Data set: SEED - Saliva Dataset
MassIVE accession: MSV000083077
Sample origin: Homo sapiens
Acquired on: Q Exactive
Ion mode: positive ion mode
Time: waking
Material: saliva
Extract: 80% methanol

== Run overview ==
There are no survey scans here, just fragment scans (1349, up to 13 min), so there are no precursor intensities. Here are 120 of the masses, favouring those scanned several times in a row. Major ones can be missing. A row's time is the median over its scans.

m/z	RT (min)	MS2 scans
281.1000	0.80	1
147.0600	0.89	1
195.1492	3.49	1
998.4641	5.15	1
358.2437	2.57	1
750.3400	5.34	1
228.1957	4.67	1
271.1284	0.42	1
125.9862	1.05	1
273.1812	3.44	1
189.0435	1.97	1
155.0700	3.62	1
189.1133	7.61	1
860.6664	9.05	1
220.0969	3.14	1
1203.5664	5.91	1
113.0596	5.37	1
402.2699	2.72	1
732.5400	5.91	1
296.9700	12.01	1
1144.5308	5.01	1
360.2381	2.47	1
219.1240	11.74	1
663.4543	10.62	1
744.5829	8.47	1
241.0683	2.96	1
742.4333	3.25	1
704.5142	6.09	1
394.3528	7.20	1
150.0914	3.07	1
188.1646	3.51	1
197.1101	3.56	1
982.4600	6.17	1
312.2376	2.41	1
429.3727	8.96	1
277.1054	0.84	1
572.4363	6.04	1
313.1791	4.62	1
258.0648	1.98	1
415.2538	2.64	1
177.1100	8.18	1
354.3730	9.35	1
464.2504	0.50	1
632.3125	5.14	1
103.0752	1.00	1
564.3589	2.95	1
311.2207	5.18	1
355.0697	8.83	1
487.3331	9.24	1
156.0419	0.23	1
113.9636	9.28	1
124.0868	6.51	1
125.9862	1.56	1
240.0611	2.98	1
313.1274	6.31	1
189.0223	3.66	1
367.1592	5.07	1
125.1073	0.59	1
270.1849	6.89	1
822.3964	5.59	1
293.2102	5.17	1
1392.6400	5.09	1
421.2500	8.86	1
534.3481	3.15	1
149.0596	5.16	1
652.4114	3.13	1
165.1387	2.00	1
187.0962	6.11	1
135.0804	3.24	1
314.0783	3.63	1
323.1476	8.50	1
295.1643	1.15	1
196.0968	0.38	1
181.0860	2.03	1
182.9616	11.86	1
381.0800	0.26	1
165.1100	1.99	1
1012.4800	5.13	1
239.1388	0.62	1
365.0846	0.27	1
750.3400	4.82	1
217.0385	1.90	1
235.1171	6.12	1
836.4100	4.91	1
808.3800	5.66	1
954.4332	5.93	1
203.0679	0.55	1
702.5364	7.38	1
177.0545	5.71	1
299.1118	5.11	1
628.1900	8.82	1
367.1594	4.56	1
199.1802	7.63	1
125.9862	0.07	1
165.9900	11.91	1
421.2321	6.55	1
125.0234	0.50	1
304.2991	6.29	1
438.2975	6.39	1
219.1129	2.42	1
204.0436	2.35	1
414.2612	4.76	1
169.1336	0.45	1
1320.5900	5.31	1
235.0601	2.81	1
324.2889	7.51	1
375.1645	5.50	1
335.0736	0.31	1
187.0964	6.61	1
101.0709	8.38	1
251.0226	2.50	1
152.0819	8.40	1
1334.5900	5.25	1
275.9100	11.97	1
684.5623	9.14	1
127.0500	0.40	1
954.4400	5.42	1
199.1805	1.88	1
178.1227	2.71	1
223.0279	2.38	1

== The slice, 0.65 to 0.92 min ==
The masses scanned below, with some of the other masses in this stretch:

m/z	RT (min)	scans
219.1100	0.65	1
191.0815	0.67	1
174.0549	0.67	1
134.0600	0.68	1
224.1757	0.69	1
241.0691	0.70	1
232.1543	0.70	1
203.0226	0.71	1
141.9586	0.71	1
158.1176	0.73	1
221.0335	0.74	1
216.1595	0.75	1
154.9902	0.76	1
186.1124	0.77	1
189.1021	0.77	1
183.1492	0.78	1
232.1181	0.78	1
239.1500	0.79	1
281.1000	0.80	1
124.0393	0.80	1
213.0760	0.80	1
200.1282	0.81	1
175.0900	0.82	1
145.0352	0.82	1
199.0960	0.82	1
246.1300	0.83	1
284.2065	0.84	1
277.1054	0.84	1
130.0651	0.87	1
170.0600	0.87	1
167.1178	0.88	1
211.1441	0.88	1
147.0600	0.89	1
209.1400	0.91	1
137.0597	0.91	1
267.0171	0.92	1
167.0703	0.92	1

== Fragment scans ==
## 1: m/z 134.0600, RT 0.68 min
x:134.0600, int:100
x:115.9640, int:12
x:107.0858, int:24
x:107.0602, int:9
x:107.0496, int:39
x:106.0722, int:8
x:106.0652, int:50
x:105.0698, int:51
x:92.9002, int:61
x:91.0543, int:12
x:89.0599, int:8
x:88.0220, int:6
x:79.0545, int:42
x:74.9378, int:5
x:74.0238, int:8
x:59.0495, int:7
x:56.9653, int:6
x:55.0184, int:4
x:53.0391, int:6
Ion formula C8H8NO+; adduct and structure open.

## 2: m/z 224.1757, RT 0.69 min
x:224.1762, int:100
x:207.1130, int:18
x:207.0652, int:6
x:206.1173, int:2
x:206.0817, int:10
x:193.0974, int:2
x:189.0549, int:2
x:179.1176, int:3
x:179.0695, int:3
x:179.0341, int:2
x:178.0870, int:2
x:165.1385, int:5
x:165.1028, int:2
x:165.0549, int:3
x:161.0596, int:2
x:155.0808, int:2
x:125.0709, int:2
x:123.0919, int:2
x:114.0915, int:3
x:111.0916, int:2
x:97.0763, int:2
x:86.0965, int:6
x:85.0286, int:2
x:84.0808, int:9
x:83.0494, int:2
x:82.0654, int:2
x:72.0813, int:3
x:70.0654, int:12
Tentative composition C12H22N3O+. Another ion of the same compound would help confirm this.

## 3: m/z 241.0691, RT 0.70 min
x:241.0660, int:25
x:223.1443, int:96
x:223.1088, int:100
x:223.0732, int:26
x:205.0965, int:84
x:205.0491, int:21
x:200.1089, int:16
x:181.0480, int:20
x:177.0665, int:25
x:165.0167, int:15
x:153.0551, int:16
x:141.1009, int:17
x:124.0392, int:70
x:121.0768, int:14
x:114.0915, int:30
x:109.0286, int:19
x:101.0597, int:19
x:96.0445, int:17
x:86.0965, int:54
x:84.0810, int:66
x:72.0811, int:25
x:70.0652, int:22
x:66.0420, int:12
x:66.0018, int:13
Mass differences fit 2 H2O to 205.0491, C2H4O2 to 181.0480. Low-mass fragments fit 153.0551 C8H9O3+, 124.0392 C6H6NO2+, 109.0286 C6H5O2+, 101.0597 C5H9O2+, 96.0445 C5H6NO+, 70.0652 C4H8N+. Formula: undetermined. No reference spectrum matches.

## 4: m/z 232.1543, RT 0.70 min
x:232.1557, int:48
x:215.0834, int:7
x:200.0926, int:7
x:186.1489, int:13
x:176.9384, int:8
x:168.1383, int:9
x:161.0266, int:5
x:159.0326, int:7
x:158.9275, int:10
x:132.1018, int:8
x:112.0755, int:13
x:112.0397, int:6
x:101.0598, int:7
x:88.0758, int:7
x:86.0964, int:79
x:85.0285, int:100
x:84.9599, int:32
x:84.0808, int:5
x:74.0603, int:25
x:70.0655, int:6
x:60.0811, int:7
Ion formula C11H22NO4+; adduct and structure open. A better scan would help confirm this. (p = 0.98).
Annotated peaks:
- 232.1557 C11H22NO4+ (precursor)
- 186.1489 C10H20NO2+ (loss of CH2O2)
- 168.1383 C10H18NO+ (loss of CH2O2 + H2O)
- 132.1018 C6H14NO2+
- 112.0755 C6H10NO+
- 112.0397 C5H6NO2+
- 101.0598 C5H9O2+
- 88.0758 C4H10NO+
- 86.0964 C5H12N+
- 85.0285 C4H5O2+
- 84.0808 C5H10N+
- 74.0603 C3H8NO+
- 70.0655 C4H8N+
- 60.0811 C3H10N+

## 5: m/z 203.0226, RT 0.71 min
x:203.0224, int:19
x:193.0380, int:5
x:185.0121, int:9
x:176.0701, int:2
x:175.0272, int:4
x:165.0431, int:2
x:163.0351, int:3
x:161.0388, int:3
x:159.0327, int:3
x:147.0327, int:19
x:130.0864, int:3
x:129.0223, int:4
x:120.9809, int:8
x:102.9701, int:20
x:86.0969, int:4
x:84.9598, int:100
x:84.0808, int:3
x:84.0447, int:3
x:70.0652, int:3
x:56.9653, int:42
Reads as calcium adduct ion (CaC6H11O5+). (p = 0.87)

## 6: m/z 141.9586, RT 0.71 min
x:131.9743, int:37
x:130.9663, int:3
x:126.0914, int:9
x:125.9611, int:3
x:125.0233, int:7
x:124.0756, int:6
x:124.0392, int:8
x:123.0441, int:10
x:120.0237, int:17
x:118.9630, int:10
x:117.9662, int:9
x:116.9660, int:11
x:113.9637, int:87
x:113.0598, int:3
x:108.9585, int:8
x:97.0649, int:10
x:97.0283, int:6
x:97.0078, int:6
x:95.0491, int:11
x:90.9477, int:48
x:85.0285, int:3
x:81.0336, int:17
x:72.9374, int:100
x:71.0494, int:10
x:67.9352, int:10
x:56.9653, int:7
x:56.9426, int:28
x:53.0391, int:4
Likely inorganic or metal-containing ion. (p = 0.80)

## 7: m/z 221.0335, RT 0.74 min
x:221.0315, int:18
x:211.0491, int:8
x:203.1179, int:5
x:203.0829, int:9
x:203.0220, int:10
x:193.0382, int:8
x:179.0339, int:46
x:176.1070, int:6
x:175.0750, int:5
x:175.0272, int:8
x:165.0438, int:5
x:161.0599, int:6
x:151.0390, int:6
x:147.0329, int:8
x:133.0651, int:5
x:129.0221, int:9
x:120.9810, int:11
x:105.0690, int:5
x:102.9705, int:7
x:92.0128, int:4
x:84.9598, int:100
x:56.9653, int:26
Reads as calcium adduct ion (CaC6H13O6+). (p = 0.94)

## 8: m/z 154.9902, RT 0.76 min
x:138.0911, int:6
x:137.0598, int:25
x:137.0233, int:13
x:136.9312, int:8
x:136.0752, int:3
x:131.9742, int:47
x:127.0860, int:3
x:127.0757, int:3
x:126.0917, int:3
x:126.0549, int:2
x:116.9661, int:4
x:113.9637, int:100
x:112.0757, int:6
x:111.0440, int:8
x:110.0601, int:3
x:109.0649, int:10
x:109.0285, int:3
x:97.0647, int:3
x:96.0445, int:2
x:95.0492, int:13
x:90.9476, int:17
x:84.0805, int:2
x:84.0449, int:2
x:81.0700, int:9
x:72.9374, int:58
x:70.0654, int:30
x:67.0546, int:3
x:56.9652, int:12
Reads as iron adduct ion (FeC4H7N2O+). (p = 0.95)

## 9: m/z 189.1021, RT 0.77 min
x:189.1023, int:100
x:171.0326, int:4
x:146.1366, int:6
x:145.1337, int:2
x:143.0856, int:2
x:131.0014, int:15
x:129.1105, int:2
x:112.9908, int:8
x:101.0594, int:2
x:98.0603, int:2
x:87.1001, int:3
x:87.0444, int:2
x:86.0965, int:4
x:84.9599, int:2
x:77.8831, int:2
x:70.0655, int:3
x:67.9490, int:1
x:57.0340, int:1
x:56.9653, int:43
Ion formula C11H13N2O+; adduct and structure open. A better scan would help confirm this.

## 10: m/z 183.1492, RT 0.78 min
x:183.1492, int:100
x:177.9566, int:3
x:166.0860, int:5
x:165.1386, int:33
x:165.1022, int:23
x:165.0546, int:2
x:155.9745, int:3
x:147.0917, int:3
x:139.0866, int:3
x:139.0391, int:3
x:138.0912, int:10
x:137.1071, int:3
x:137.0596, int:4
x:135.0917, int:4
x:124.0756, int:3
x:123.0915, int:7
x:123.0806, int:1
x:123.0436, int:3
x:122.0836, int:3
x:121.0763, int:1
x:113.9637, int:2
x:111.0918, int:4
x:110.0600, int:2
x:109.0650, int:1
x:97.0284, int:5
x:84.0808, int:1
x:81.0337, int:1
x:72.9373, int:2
Ion C10H19N2O+, likely [M+H]+ of C10H18N2O; structure open. (p = 0.82).
Annotated peaks:
- 183.1492 C10H19N2O+ (precursor)
- 165.1386 C10H17N2+ (loss of H2O)
- 139.0866 C7H11N2O+ (loss of C3H8)
- 138.0912 C8H12NO+ (loss of C2H7N)
- 137.1071 C8H13N2+ (loss of C2H6O)
- 135.0917 C8H11N2+
- 124.0756 C7H10NO+ (loss of C3H9N)
- 123.0915 C7H11N2+ (loss of C3H8O)
- 123.0806 C8H11O+ (loss of C2H8N2)
- 111.0918 C6H11N2+ (loss of C4H8O)
- 110.0600 C6H8NO+ (loss of C4H11N)
- 109.0650 C7H9O+ (loss of C3H10N2)
- 84.0808 C5H10N+ (loss of C5H9NO)

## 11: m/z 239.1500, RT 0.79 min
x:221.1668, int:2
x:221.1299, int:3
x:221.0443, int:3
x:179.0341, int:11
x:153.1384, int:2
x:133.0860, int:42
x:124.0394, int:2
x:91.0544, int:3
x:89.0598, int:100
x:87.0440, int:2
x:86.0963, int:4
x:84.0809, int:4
Low-mass fragments fit 133.0860 C6H13O3+, 89.0598 C4H9O2+. Formula: undetermined. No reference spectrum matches.

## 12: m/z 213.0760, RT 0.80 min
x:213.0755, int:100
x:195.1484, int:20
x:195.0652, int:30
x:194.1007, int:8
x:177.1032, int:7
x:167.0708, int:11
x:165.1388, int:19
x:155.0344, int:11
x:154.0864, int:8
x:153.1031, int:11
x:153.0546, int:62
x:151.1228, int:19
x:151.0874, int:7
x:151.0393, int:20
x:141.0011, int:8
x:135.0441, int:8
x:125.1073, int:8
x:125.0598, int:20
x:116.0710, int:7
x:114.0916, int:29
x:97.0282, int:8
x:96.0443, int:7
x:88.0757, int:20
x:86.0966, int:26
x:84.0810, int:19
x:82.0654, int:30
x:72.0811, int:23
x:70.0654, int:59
Mass differences fit H2O to 195.0652, CH2O2 to 167.0708, C2H4O2 to 153.0546. Low-mass fragments fit 167.0708 C9H11O3+, 155.0344 C7H7O4+, 153.0546 C8H9O3+, 125.0598 C7H9O2+, 97.0282 C5H5O2+, 96.0443 C5H6NO+, 82.0654 C5H8N+, 70.0654 C4H8N+. Formula: undetermined. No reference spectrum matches.

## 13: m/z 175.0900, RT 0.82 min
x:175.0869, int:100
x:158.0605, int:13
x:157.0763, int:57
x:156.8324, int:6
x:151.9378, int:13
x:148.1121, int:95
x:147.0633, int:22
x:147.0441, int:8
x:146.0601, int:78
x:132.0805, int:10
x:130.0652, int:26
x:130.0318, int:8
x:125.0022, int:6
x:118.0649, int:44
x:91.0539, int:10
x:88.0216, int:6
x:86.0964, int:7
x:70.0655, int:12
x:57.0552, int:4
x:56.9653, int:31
Low-mass fragments fit 86.0964 C5H12N+, 70.0655 C4H8N+. Formula: undetermined. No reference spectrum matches.

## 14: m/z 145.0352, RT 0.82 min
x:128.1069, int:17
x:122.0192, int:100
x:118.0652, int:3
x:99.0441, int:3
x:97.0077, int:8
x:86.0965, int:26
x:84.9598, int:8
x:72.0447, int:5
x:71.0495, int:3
Formula: undetermined. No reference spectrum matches.

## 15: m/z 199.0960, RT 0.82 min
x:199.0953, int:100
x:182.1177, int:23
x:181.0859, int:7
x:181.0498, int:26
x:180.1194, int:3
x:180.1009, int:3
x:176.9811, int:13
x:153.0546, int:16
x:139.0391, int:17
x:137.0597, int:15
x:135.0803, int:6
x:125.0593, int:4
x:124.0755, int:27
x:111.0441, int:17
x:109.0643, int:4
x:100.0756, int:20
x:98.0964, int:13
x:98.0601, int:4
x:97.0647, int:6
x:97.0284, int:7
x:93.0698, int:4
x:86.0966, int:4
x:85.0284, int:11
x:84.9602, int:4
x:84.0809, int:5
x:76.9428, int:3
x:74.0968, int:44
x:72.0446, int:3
Mass differences fit H2O to 181.0859, C2H6O to 153.0546, CH2O2 + H2O to 135.0803. Low-mass fragments fit 153.0546 C8H9O3+, 139.0391 C7H7O3+, 135.0803 C9H11O+, 124.0755 C7H10NO+, 111.0441 C6H7O2+, 97.0647 C6H9O+, 97.0284 C5H5O2+, 93.0698 C7H9+, 85.0284 C4H5O2+. Formula: undetermined. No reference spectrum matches.

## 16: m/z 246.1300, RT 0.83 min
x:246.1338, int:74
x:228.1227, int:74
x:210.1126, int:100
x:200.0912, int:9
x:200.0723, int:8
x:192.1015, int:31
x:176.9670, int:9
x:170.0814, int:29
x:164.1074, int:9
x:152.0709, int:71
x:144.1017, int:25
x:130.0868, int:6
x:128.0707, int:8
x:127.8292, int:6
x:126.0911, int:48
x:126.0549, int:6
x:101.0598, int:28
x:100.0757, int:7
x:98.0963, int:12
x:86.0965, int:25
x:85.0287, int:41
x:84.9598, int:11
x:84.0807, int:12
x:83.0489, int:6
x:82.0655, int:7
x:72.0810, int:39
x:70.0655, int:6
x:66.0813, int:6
Low-mass fragments fit 86.0965 C5H12N+, 84.0807 C5H10N+, 82.0655 C5H8N+, 72.0810 C4H10N+, 70.0655 C4H8N+. Formula: undetermined. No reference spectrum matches.

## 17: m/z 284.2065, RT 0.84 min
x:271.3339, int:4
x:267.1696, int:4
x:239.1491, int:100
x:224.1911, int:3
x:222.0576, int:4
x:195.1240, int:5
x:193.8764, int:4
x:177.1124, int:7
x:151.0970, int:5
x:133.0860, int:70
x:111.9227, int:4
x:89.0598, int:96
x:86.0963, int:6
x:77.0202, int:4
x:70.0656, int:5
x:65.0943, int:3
Tentatively 3,6,9,12,15-Pentaoxaheptadecan-1-ol, CCOCCOCCOCCOCCOCCO (C12H26O6, [M+NH4]+). (p = 0.54). Likely class: Organooxygen compounds.
Annotated peaks:
- 239.1491 C10H23O6+ (loss of C2H7N)
- 151.0970 C6H15O4+
- 133.0860 C6H13O3+
- 89.0598 C4H9O2+
Candidates for C12H26O6 [M+NH4]+, with the chance of each:
- 0.54 3,6,9,12,15-Pentaoxaheptadecan-1-ol, CCOCCOCCOCCOCCOCCO
- 0.46 none of these

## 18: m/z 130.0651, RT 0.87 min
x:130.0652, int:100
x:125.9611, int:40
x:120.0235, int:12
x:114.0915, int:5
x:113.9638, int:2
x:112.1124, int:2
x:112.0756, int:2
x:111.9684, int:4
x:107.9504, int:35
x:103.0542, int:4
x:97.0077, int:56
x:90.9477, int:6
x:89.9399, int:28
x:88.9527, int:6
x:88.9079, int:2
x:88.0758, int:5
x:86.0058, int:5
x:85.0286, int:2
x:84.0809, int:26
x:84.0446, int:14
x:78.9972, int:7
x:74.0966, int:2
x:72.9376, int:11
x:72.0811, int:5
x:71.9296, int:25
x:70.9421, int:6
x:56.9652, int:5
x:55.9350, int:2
Tentative composition C9H8N+. Some main peaks are unassigned, so the spectrum may be mixed.

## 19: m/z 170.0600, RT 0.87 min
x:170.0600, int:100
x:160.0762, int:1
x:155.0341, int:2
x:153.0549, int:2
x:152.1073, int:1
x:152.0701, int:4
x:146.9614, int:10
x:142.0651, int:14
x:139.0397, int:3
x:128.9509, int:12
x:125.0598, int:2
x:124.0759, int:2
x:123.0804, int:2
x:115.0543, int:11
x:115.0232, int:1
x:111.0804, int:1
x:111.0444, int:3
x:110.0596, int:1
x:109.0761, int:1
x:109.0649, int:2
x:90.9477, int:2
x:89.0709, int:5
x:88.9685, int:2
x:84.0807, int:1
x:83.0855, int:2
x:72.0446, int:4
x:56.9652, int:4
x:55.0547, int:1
Tentative composition C11H8NO+.

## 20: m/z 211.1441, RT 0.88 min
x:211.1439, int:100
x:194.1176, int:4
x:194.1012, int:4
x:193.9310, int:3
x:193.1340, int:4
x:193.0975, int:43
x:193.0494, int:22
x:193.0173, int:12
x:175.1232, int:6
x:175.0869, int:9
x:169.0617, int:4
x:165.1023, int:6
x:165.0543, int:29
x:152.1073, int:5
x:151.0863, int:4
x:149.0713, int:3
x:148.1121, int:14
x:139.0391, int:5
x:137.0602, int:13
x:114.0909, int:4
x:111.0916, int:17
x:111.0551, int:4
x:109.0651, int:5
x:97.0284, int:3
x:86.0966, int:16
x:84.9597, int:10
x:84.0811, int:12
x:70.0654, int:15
Tentative composition C11H19N2O2+.

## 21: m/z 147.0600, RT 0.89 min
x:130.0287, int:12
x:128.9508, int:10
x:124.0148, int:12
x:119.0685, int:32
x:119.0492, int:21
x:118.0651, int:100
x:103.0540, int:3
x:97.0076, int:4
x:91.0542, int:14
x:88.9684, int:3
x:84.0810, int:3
Formula: undetermined. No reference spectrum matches.

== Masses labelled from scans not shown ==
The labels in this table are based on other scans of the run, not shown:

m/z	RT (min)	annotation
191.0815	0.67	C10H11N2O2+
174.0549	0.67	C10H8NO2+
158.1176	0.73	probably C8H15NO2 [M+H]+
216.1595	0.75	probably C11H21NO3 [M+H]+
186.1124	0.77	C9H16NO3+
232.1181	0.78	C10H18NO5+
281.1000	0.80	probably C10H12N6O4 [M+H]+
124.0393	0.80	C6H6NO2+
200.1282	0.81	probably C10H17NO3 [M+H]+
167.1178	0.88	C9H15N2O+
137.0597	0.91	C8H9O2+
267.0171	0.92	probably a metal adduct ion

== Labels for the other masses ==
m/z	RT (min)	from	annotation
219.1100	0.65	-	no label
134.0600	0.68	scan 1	probably C8H8NO+
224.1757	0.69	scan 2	tentatively C12H22N3O+
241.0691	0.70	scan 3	no label
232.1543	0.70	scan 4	probably C11H22NO4+
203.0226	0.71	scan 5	probably a calcium adduct ion
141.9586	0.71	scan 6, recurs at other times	probably an inorganic or metal-containing ion (perhaps background, or a peak's tail)
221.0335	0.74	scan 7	probably a calcium adduct ion
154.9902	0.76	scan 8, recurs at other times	probably an iron adduct ion (perhaps background, or a peak's tail)
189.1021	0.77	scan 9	probably C11H13N2O+
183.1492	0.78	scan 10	probably C10H18N2O [M+H]+
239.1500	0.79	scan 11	no label
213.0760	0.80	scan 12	no label
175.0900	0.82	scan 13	no label
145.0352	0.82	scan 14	no label
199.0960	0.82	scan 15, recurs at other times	no label (perhaps background, or a peak's tail)
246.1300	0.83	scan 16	no label
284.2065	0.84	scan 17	tentatively 3,6,9,12,15-Pentaoxaheptadecan-1-ol, C12H26O6 [M+NH4]+, usually a lab contaminant
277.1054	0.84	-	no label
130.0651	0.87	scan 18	tentatively C9H8N+ (the spectrum may be mixed)
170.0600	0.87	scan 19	tentatively C11H8NO+
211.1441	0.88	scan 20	tentatively C11H19N2O2+
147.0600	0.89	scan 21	no label
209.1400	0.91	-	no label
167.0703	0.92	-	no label